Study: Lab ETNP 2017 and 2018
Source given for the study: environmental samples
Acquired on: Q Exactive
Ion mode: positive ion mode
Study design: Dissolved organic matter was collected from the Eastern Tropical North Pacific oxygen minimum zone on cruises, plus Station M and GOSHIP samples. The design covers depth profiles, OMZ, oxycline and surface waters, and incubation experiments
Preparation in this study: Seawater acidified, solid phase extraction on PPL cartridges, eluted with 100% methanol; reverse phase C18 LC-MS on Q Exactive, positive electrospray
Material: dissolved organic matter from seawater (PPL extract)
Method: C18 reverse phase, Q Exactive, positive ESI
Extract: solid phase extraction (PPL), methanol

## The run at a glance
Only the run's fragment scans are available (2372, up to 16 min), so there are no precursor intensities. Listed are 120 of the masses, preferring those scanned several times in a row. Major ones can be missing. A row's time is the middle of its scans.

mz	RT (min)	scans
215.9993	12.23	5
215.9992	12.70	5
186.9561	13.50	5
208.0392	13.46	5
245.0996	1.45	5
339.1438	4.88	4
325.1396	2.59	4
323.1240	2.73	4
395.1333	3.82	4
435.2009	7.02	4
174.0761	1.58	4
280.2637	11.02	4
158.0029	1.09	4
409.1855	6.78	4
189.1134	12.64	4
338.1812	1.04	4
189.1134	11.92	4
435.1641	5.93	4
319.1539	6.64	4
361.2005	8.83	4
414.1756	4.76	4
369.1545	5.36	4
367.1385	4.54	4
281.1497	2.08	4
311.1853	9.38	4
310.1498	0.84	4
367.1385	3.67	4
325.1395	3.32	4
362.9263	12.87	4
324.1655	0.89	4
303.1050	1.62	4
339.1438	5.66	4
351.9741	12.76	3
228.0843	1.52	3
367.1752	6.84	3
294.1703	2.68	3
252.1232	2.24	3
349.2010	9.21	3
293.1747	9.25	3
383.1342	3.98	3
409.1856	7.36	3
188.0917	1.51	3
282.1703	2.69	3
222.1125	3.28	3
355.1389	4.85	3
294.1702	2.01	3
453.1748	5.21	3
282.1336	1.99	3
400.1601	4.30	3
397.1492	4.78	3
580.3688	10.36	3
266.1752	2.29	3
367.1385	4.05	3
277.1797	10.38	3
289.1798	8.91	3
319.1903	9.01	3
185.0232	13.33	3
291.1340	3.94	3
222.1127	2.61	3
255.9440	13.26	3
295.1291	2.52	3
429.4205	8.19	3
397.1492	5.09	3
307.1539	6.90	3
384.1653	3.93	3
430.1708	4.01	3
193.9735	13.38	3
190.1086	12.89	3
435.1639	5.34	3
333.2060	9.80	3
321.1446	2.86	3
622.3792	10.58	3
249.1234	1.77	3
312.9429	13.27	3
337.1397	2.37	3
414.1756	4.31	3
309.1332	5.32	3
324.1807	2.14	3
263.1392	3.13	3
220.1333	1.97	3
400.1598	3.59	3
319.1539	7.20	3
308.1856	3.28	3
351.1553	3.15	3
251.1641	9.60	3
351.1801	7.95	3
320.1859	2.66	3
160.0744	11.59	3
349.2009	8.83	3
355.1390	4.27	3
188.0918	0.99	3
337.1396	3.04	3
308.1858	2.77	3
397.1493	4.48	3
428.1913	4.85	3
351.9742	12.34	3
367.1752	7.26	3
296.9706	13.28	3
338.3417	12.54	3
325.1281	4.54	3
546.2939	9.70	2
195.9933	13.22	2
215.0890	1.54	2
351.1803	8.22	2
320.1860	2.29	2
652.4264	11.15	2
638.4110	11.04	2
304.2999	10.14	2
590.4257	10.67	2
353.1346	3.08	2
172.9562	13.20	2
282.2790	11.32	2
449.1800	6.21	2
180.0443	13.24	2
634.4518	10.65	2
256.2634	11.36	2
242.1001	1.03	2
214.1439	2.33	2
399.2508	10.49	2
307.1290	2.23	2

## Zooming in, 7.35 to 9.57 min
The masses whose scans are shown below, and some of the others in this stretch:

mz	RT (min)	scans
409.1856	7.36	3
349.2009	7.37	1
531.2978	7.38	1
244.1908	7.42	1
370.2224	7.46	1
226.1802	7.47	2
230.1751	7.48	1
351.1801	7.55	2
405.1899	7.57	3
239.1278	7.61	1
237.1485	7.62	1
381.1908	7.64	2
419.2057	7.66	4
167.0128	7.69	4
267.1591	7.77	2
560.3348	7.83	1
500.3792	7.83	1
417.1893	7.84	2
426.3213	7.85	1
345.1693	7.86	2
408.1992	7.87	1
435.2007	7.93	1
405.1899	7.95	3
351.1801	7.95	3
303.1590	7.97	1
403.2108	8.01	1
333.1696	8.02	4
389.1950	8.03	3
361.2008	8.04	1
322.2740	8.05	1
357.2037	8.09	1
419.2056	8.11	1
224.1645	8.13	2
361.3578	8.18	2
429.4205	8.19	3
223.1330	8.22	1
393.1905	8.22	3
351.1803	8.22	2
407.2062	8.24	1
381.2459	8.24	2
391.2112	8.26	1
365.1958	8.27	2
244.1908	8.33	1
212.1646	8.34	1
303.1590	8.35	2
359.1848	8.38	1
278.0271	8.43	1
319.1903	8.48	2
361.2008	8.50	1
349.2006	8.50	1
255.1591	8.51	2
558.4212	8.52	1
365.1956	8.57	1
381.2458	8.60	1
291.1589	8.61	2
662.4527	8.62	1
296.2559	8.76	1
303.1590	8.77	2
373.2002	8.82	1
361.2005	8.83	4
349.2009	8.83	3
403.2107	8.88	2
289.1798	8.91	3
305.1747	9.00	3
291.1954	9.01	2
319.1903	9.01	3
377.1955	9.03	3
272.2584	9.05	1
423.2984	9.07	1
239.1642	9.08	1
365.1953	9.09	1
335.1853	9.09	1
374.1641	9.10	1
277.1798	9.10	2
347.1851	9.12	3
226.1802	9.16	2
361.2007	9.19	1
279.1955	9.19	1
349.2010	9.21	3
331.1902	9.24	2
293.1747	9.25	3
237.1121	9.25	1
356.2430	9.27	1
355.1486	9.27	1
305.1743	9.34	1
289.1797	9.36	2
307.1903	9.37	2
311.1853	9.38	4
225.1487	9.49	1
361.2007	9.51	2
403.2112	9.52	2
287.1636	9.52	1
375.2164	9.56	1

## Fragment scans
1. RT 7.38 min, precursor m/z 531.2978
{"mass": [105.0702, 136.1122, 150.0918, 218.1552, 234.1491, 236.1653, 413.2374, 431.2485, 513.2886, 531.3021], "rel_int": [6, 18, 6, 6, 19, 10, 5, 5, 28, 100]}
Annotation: Precursor loses H2O to 513.2886. Small ions: 150.0918 C9H12NO+, 136.1122 C9H14N+, 105.0702 C8H9+. Formula: undetermined. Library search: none.

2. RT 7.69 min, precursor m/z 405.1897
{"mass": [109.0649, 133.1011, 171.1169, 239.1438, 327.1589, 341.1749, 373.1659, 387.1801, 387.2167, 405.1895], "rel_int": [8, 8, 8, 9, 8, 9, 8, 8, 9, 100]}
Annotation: C22H29O7+; most likely C22H28O7 as [M+H]+. No structure assigned. This scan alone may not settle the call.
Assigned peaks: 405.1895 C22H29O7+ (precursor) | 387.1801 C22H27O6+ (loss of H2O) | 373.1659 C21H25O6+ (loss of CH4O) | 341.1749 C21H25O4+ (loss of CH2O2 + H2O) | 327.1589 C20H23O4+ (loss of C2H6O3) | 239.1438 C17H19O+ | 171.1169 C13H15+ | 133.1011 C10H13+ | 109.0649 C7H9O+

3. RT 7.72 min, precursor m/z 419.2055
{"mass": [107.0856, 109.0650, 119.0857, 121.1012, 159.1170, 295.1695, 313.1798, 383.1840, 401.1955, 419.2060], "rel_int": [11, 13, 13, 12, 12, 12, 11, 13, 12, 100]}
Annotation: The ion is C23H31O7+. This scan alone may not settle the call.
Assigned peaks: 419.2060 C23H31O7+ (precursor) | 401.1955 C23H29O6+ (loss of H2O) | 313.1798 C20H25O3+ | 295.1695 C20H23O2+ | 159.1170 C12H15+ | 121.1012 C9H13+ | 119.0857 C9H11+ | 109.0650 C7H9O+ | 107.0856 C8H11+

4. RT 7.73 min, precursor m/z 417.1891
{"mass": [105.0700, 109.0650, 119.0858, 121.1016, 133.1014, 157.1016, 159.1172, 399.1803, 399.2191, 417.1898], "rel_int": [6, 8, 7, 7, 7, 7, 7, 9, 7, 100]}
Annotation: The ion is C23H29O7+. This scan alone may not settle the call.
Assigned peaks: 417.1898 C23H29O7+ (precursor) | 399.1803 C23H27O6+ (loss of H2O) | 159.1172 C12H15+ | 157.1016 C12H13+ | 133.1014 C10H13+ | 121.1016 C9H13+ | 119.0858 C9H11+ | 109.0650 C7H9O+ | 105.0700 C8H9+

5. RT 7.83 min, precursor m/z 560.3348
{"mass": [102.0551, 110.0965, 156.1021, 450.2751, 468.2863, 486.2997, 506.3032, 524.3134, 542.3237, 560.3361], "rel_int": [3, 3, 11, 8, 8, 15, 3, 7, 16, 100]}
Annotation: Precursor loses H2O to 542.3237, 2 H2O to 524.3134, 3 H2O to 506.3032. Tentative formulas, best first: C28H51NO8P+ 0.87; C33H47NNaO5+ 0.10. The first would be C28H50NO8P as [M+H]+. Under C28H51NO8P+: fragment formulas: 542.3237 C28H49NO7P+, 524.3134 C28H47NO6P+, 506.3032 C28H45NO5P+, 486.2997 C25H45NO6P+, 468.2863 C25H43NO5P+, 156.1021 C8H14NO2+, 110.0965 C7H12N+, 102.0551 C4H8NO2+. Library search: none.

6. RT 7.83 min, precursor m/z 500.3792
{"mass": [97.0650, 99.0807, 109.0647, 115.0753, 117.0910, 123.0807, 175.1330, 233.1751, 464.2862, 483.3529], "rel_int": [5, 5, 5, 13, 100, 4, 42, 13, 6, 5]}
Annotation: [M+NH4]+ of C24H50O9, probably PPG (8), CC(O)COC(C)COC(C)COC(C)COC(C)COC(C)COC(C)COC(C)CO. Likely class: Organooxygen compounds.
Ranked candidates for C24H50O9 [M+NH4]+: PPG (8), CC(O)COC(C)COC(C)COC(C)COC(C)COC(C)COC(C)COC(C)CO: 0.73 | OCCCOCCCOCCCOCCCOCCCOCCCOCCCOCCCO: 0.05 | CC(O)COC(C)COC(C)COC(C)COCC(C)OCC(C)OCC(C)OCC(C)O: 0.04 | not listed: 0.18
Assigned peaks: 483.3529 C24H51O9+ (loss of NH3) | 233.1751 C12H25O4+ | 175.1330 C9H19O3+ | 123.0807 C8H11O+ | 117.0910 C6H13O2+ | 115.0753 C6H11O2+ | 109.0647 C7H9O+ | 99.0807 C6H11O+ | 97.0650 C6H9O+

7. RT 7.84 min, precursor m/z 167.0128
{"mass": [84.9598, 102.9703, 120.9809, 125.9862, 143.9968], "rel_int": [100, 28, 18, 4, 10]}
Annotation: Likely inorganic or metal-containing ion.

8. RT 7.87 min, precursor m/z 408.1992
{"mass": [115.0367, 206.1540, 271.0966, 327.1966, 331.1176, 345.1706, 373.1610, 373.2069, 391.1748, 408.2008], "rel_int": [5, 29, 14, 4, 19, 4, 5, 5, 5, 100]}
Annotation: The ion is C19H31NNaO7+. This ion alone may not settle the call.

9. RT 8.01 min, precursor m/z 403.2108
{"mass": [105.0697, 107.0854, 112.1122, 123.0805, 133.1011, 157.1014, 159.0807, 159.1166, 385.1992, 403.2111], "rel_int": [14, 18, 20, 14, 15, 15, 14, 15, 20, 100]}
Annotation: Ion formula probably C23H31O6+.
Assigned peaks: 403.2111 C23H31O6+ (precursor) | 159.1166 C12H15+ | 159.0807 C11H11O+ | 157.1014 C12H13+ | 133.1011 C10H13+ | 123.0805 C8H11O+ | 107.0854 C8H11+ | 105.0697 C8H9+

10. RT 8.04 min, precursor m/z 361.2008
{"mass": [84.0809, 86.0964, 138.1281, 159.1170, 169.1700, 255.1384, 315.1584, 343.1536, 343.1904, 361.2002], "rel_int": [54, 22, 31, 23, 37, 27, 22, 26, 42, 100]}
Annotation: Precursor loses H2O to 343.1904, C2H6O to 315.1584. Small ions: 169.1700 C10H21N2+, 159.1170 C12H15+, 138.1281 C9H16N+, 86.0964 C5H12N+, 84.0809 C5H10N+. Formula: undetermined. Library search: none.

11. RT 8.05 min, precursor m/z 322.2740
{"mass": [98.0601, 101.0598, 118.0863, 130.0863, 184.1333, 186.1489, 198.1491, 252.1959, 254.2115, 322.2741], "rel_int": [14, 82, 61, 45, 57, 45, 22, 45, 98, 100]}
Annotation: C20H36NO2+; most likely C20H35NO2 as [M+H]+. No structure assigned.
Assigned peaks: 322.2741 C20H36NO2+ (precursor) | 254.2115 C15H28NO2+ (loss of C5H8) | 252.1959 C15H26NO2+ (loss of C5H10) | 198.1491 C11H20NO2+ | 186.1489 C10H20NO2+ | 184.1333 C10H18NO2+ | 130.0863 C6H12NO2+ | 118.0863 C5H12NO2+ | 101.0598 C5H9O2+ | 98.0601 C5H8NO+

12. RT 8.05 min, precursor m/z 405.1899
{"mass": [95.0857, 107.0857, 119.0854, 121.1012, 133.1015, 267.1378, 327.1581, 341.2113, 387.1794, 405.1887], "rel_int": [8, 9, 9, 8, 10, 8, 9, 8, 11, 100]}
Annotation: Ion formula probably C22H29O7+.
Assigned peaks: 405.1887 C22H29O7+ (precursor) | 387.1794 C22H27O6+ (loss of H2O) | 267.1378 C18H19O2+ | 133.1015 C10H13+ | 121.1012 C9H13+ | 119.0854 C9H11+ | 107.0857 C8H11+ | 95.0857 C7H11+

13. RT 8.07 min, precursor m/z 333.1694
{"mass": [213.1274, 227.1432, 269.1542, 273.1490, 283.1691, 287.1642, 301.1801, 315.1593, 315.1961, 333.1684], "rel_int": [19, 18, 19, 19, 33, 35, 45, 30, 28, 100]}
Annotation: The ion is C19H25O5+.
Assigned peaks: 333.1684 C19H25O5+ (precursor) | 315.1593 C19H23O4+ (loss of H2O) | 287.1642 C18H23O3+ (loss of CH2O2) | 273.1490 C17H21O3+ (loss of C2H4O2) | 269.1542 C18H21O2+ (loss of CH2O2 + H2O) | 227.1432 C16H19O+ | 213.1274 C15H17O+

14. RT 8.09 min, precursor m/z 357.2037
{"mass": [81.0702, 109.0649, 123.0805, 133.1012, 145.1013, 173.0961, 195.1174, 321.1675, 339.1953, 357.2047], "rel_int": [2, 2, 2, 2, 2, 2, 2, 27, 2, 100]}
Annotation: The ion is C20H30NaO4+. This ion alone may not settle the call.

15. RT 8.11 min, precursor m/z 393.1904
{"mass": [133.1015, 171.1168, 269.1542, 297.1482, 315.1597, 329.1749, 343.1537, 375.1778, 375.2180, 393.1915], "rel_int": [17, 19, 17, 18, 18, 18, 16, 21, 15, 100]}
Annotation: C21H29O7+; most likely C21H28O7 as [M+H]+. No structure assigned.
Assigned peaks: 393.1915 C21H29O7+ (precursor) | 343.1537 C20H23O5+ | 329.1749 C20H25O4+ (loss of CH2O2 + H2O) | 315.1597 C19H23O4+ (loss of C2H6O3) | 297.1482 C19H21O3+ | 269.1542 C18H21O2+ | 171.1168 C13H15+ | 133.1015 C10H13+

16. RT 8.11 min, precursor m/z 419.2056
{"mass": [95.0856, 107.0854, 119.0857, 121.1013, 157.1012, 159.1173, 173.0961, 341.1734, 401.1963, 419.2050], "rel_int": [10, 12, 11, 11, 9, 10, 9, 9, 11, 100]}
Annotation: C23H31O7+; most likely C23H30O7 as [M+H]+. No structure assigned.
Assigned peaks: 419.2050 C23H31O7+ (precursor) | 401.1963 C23H29O6+ (loss of H2O) | 173.0961 C12H13O+ | 159.1173 C12H15+ | 157.1012 C12H13+ | 121.1013 C9H13+ | 119.0857 C9H11+ | 107.0854 C8H11+ | 95.0856 C7H11+

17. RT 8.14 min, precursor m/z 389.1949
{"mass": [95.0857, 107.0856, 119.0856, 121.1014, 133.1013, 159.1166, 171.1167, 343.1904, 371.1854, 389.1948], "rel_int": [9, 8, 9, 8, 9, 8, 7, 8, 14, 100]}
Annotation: Ion formula probably C22H29O6+.
Assigned peaks: 389.1948 C22H29O6+ (precursor) | 371.1854 C22H27O5+ (loss of H2O) | 343.1904 C21H27O4+ (loss of CH2O2) | 171.1167 C13H15+ | 159.1166 C12H15+ | 133.1013 C10H13+ | 121.1014 C9H13+ | 119.0856 C9H11+ | 107.0856 C8H11+ | 95.0857 C7H11+

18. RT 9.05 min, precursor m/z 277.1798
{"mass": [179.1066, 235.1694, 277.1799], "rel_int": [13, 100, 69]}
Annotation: The ion is C17H25O3+.
Assigned peaks: 277.1799 C17H25O3+ (precursor) | 235.1694 C15H23O2+ (loss of C2H2O) | 179.1066 C11H15O2+ (loss of C6H10O)

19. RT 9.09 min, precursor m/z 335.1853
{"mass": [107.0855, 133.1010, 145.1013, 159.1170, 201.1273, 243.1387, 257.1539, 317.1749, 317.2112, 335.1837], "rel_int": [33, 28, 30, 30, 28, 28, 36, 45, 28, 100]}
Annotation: The ion is C19H27O5+.
Assigned peaks: 335.1837 C19H27O5+ (precursor) | 317.1749 C19H25O4+ (loss of H2O) | 257.1539 C17H21O2+ (loss of C2H6O3) | 243.1387 C16H19O2+ (loss of C3H8O3) | 201.1273 C14H17O+ | 159.1170 C12H15+ | 133.1010 C10H13+ | 107.0855 C8H11+

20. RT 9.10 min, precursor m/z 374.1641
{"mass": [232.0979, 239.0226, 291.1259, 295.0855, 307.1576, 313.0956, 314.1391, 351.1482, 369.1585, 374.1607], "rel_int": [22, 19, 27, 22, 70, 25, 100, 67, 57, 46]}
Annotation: Formula: undetermined. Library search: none.

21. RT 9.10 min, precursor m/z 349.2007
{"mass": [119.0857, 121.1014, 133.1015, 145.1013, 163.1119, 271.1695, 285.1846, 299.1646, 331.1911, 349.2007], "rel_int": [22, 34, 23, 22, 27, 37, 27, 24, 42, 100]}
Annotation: The ion is C20H29O5+.
Assigned peaks: 349.2007 C20H29O5+ (precursor) | 331.1911 C20H27O4+ (loss of H2O) | 299.1646 C19H23O3+ | 285.1846 C19H25O2+ (loss of CH2O2 + H2O) | 271.1695 C18H23O2+ (loss of C2H6O3) | 163.1119 C11H15O+ | 133.1015 C10H13+ | 121.1014 C9H13+ | 119.0857 C9H11+

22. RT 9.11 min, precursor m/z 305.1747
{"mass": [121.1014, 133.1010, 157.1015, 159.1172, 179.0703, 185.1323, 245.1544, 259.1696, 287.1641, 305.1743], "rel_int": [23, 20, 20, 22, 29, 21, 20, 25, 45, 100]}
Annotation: The ion is C18H25O4+.
Assigned peaks: 305.1743 C18H25O4+ (precursor) | 287.1641 C18H23O3+ (loss of H2O) | 259.1696 C17H23O2+ (loss of CH2O2) | 245.1544 C16H21O2+ (loss of C2H4O2) | 185.1323 C14H17+ | 179.0703 C10H11O3+ | 159.1172 C12H15+ | 157.1015 C12H13+ | 133.1010 C10H13+ | 121.1014 C9H13+

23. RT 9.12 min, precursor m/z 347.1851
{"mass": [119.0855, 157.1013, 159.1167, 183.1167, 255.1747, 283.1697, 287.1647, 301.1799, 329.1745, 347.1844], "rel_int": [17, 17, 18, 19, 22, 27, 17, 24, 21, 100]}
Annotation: The ion is C20H27O5+.
Assigned peaks: 347.1844 C20H27O5+ (precursor) | 329.1745 C20H25O4+ (loss of H2O) | 301.1799 C19H25O3+ (loss of CH2O2) | 287.1647 C18H23O3+ (loss of C2H4O2) | 283.1697 C19H23O2+ (loss of CH2O2 + H2O) | 255.1747 C18H23O+ (loss of C2H4O4) | 183.1167 C14H15+ | 159.1167 C12H15+ | 157.1013 C12H13+ | 119.0855 C9H11+

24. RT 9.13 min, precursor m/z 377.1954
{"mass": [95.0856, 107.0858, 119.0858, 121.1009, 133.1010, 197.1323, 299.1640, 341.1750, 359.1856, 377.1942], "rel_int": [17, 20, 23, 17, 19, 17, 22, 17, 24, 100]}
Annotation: C21H29O6+; most likely C21H28O6 as [M+H]+. No structure assigned. Likely class: Prenol lipids.
Assigned peaks: 377.1942 C21H29O6+ (precursor) | 359.1856 C21H27O5+ (loss of H2O) | 341.1750 C21H25O4+ (loss of 2 H2O) | 299.1640 C19H23O3+ (loss of C2H6O3) | 197.1323 C15H17+ | 133.1010 C10H13+ | 121.1009 C9H13+ | 119.0858 C9H11+ | 107.0858 C8H11+ | 95.0856 C7H11+

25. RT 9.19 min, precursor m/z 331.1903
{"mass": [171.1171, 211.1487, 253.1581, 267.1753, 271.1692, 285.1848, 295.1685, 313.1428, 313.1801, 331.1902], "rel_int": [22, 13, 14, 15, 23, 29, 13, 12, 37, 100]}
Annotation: The ion is C20H27O4+.
Assigned peaks: 331.1902 C20H27O4+ (precursor) | 313.1801 C20H25O3+ (loss of H2O) | 295.1685 C20H23O2+ (loss of 2 H2O) | 285.1848 C19H25O2+ (loss of CH2O2) | 271.1692 C18H23O2+ (loss of C2H4O2) | 267.1753 C19H23O+ (loss of CH2O2 + H2O) | 253.1581 C18H21O+ (loss of C2H6O3) | 211.1487 C16H19+ | 171.1171 C13H15+

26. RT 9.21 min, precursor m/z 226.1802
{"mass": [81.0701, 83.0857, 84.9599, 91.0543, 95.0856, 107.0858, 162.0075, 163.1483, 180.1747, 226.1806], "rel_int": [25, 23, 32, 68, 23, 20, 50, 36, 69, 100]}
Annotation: The ion is C13H24NO2+.
Ranked candidates: 13-amino-13-oxotridecanoic acid, NC(=O)CCCCCCCCCCCC(=O)O as [M+H-H2O]+ (in silico): 0.07 | 12-cyanododecanoic acid, N#CCCCCCCCCCCCC(=O)O as [M+H]+: 0.04 | not listed: 0.89
Assigned peaks: 226.1806 C13H24NO2+ (precursor) | 180.1747 C12H22N+ (loss of CH2O2) | 163.1483 C12H19+ (loss of CH5NO2) | 107.0858 C8H11+ | 95.0856 C7H11+ | 91.0543 C7H7+ | 83.0857 C6H11+ | 81.0701 C6H9+

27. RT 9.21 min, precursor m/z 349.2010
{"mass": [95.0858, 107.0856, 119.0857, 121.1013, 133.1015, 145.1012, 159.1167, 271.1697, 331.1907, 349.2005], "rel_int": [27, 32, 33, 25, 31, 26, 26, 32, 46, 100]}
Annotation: The ion is C20H29O5+.
Assigned peaks: 349.2005 C20H29O5+ (precursor) | 331.1907 C20H27O4+ (loss of H2O) | 271.1697 C18H23O2+ (loss of C2H6O3) | 159.1167 C12H15+ | 133.1015 C10H13+ | 121.1013 C9H13+ | 119.0857 C9H11+ | 107.0856 C8H11+ | 95.0858 C7H11+

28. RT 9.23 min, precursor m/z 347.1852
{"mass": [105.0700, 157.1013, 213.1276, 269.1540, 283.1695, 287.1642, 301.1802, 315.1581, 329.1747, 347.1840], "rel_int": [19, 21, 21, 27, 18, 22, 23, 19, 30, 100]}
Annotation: The ion is C20H27O5+.
Assigned peaks: 347.1840 C20H27O5+ (precursor) | 329.1747 C20H25O4+ (loss of H2O) | 301.1802 C19H25O3+ (loss of CH2O2) | 287.1642 C18H23O3+ (loss of C2H4O2) | 283.1695 C19H23O2+ (loss of CH2O2 + H2O) | 269.1540 C18H21O2+ (loss of C2H6O3) | 213.1276 C15H17O+ | 157.1013 C12H13+ | 105.0700 C8H9+

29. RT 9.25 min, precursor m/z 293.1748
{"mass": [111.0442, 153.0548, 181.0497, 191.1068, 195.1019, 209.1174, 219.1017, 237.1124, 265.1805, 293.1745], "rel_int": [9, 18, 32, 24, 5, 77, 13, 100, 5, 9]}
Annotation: The ion is C17H25O4+.
Assigned peaks: 293.1745 C17H25O4+ (precursor) | 265.1805 C16H25O3+ (loss of CO) | 237.1124 C13H17O4+ (loss of C4H8) | 219.1017 C13H15O3+ (loss of C4H10O) | 209.1174 C12H17O3+ (loss of C5H8O) | 195.1019 C11H15O3+ (loss of C6H10O) | 191.1068 C12H15O2+ | 181.0497 C9H9O4+ | 153.0548 C8H9O3+ | 111.0442 C6H7O2+

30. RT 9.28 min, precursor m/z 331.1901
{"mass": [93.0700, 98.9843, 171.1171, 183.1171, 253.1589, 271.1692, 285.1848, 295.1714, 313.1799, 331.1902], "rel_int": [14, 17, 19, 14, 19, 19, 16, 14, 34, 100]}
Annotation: The ion is C20H27O4+.
Assigned peaks: 331.1902 C20H27O4+ (precursor) | 313.1799 C20H25O3+ (loss of H2O) | 285.1848 C19H25O2+ (loss of CH2O2) | 271.1692 C18H23O2+ (loss of C2H4O2) | 253.1589 C18H21O+ (loss of C2H6O3) | 183.1171 C14H15+ | 171.1171 C13H15+ | 93.0700 C7H9+

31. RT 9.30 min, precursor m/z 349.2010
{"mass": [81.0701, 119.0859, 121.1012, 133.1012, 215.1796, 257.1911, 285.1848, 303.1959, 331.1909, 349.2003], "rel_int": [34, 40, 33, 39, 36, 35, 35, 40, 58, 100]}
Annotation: C20H29O5+; most likely C20H28O5 as [M+H]+. No structure assigned.
Assigned peaks: 349.2003 C20H29O5+ (precursor) | 331.1909 C20H27O4+ (loss of H2O) | 303.1959 C19H27O3+ (loss of CH2O2) | 285.1848 C19H25O2+ (loss of CH2O2 + H2O) | 257.1911 C18H25O+ (loss of C2H4O4) | 215.1796 C16H23+ | 133.1012 C10H13+ | 121.1012 C9H13+ | 119.0859 C9H11+ | 81.0701 C6H9+

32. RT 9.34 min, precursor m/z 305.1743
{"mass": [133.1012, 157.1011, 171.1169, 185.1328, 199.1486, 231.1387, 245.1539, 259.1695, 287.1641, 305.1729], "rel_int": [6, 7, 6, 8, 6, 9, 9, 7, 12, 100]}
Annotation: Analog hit: parthenolide | C=C1C(=O)OC2C1CCC(C)=CCCC1(C)OC21 | [M+H]+ | delta +56.0262 | +C3H4O. Likely C18H24O4, observed as [M+H]+. The formula is firmer than the structure.
Assigned peaks: 305.1729 C18H25O4+ (precursor) | 287.1641 C18H23O3+ (loss of H2O) | 259.1695 C17H23O2+ (loss of CH2O2) | 245.1539 C16H21O2+ (loss of C2H4O2) | 231.1387 C15H19O2+ (loss of C3H6O2) | 185.1328 C14H17+ | 171.1169 C13H15+ | 157.1011 C12H13+ | 133.1012 C10H13+

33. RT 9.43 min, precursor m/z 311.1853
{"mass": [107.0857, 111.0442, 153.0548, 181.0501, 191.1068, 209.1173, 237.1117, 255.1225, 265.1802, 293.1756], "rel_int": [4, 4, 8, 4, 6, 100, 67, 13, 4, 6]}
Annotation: Ion formula probably C17H27O5+.
Assigned peaks: 293.1756 C17H25O4+ (loss of H2O) | 265.1802 C16H25O3+ (loss of CH2O2) | 255.1225 C13H19O5+ (loss of C4H8) | 237.1117 C13H17O4+ (loss of C4H10O) | 209.1173 C12H17O3+ | 191.1068 C12H15O2+ | 181.0501 C9H9O4+ | 153.0548 C8H9O3+ | 111.0442 C6H7O2+ | 107.0857 C8H11+

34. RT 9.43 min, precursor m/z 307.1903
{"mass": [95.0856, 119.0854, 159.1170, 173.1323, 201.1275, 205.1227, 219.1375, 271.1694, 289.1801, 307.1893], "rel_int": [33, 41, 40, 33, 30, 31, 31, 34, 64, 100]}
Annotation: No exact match. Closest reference: parthenolide, C=C1C(=O)OC2C1CCC(C)=CCCC1(C)OC21 ([M+H]+ 249.1485), shifted by +58.0419 (+C3H6O). Likely C18H26O4, observed as [M+H]+. The formula is firmer than the structure.
Assigned peaks: 307.1893 C18H27O4+ (precursor) | 289.1801 C18H25O3+ (loss of H2O) | 271.1694 C18H23O2+ (loss of 2 H2O) | 219.1375 C14H19O2+ (loss of C4H8O2) | 205.1227 C13H17O2+ | 201.1275 C14H17O+ | 159.1170 C12H15+ | 119.0854 C9H11+ | 95.0856 C7H11+

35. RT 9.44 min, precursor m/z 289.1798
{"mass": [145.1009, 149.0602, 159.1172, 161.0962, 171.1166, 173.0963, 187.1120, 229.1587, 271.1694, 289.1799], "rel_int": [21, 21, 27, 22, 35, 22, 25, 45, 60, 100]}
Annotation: Comes out with scan 34, and together they fit one molecule, C18H26O4, as [M+H]+ there and [M+H-H2O]+ here. The ion is then C18H25O3+.
Assigned peaks: 289.1799 C18H25O3+ (precursor) | 271.1694 C18H23O2+ (loss of H2O) | 229.1587 C16H21O+ (loss of C2H4O2) | 187.1120 C13H15O+ | 173.0963 C12H13O+ | 171.1166 C13H15+ | 161.0962 C11H13O+ | 159.1172 C12H15+ | 149.0602 C9H9O2+

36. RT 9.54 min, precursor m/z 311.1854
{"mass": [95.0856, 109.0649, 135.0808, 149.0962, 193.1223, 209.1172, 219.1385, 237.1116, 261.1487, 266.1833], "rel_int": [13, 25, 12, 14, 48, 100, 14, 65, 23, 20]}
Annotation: Ion formula probably C17H27O5+.
Assigned peaks: 261.1487 C16H21O3+ | 237.1116 C13H17O4+ (loss of C4H10O) | 219.1385 C14H19O2+ (loss of C3H8O3) | 209.1172 C12H17O3+ | 193.1223 C12H17O2+ | 149.0962 C10H13O+ | 135.0808 C9H11O+ | 109.0649 C7H9O+ | 95.0856 C7H11+

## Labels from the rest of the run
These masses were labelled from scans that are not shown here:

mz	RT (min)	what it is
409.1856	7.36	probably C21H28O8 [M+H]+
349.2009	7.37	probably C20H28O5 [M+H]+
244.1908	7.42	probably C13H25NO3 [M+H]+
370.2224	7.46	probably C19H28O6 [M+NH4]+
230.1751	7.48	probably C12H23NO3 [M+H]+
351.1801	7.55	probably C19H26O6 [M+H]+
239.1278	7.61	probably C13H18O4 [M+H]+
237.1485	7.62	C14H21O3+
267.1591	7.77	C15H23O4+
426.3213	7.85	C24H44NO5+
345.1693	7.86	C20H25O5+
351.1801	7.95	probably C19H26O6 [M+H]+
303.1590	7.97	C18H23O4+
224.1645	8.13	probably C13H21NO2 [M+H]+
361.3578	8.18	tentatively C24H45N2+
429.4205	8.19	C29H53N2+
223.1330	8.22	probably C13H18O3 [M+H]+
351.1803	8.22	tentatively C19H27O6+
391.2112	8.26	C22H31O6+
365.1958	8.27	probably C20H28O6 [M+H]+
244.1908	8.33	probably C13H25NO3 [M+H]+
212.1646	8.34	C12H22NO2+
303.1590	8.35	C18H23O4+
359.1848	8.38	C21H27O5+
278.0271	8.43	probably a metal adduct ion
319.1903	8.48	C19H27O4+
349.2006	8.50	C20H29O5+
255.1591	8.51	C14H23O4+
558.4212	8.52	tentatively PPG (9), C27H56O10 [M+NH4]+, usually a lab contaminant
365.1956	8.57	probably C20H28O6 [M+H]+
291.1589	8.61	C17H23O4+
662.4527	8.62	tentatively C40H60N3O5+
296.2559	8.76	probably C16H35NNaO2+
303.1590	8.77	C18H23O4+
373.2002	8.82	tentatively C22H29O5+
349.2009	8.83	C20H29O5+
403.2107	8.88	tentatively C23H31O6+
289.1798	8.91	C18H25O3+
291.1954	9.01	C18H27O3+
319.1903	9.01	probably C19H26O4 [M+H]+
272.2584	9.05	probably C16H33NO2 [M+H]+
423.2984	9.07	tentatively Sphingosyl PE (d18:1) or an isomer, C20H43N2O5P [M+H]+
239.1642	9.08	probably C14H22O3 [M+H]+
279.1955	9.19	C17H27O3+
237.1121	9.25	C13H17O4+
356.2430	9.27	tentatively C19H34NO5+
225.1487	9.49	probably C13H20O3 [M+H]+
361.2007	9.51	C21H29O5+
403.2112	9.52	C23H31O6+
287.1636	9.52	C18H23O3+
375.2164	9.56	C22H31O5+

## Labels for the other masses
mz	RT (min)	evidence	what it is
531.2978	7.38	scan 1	unlabelled
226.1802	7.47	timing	probably [M+H-H2O]+ of the molecule that gives 244.1908 (C13H25NO3)
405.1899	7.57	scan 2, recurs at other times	probably C22H28O7 [M+H]+ (perhaps background, or a peak's tail)
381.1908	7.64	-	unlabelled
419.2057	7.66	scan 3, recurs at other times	probably C23H31O7+ (perhaps background, or a peak's tail)
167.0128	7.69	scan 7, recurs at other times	probably an inorganic or metal-containing ion (perhaps background, or a peak's tail)
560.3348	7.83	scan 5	unlabelled
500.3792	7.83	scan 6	likely PPG (8), C24H50O9 [M+NH4]+, usually a lab contaminant
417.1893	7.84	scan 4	probably C23H29O7+
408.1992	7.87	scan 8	probably C19H31NNaO7+
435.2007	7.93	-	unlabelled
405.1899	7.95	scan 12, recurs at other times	tentatively C22H29O7+ (perhaps background, or a peak's tail)
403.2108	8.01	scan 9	tentatively C23H31O6+
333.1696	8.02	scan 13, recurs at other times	C19H25O5+ (perhaps background, or a peak's tail)
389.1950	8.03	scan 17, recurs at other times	tentatively C22H29O6+ (perhaps background, or a peak's tail)
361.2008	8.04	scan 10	unlabelled
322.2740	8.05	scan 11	probably C20H35NO2 [M+H]+
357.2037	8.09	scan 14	probably C20H30NaO4+
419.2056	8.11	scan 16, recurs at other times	probably C23H30O7 [M+H]+ (perhaps background, or a peak's tail)
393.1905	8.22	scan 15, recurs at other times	probably C21H28O7 [M+H]+ (perhaps background, or a peak's tail)
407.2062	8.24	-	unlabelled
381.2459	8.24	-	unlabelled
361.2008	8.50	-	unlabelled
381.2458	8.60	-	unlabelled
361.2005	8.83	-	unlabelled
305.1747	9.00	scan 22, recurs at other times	C18H25O4+ (perhaps background, or a peak's tail)
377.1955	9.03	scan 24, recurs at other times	probably C21H28O6 [M+H]+ (perhaps background, or a peak's tail)
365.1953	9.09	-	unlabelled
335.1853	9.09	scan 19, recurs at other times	C19H27O5+ (perhaps background, or a peak's tail)
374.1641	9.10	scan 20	unlabelled
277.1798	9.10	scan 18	C17H25O3+
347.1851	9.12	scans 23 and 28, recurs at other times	C20H27O5+ (perhaps background, or a peak's tail)
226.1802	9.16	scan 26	C13H24NO2+
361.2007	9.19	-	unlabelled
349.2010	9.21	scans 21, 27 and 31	probably C20H28O5 [M+H]+
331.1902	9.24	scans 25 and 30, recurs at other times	C20H27O4+ (perhaps background, or a peak's tail)
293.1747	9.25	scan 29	C17H25O4+
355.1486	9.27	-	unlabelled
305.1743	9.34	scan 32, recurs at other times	probably C18H24O4 [M+H]+ (perhaps background, or a peak's tail)
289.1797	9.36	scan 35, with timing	probably [M+H-H2O]+ of the molecule that gives 307.1903 (C18H26O4)
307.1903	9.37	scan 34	probably C18H26O4 [M+H]+
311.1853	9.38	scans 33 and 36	tentatively C17H27O5+

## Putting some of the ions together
- At 7.42 min, 2 masses probably come from one molecule, C13H25NO3: 244.1908 [M+H]+ and 226.1802 [M+H-H2O]+.
- At 9.37 min, 2 masses probably come from one molecule, C18H26O4: 307.1903 [M+H]+ and 289.1797 [M+H-H2O]+.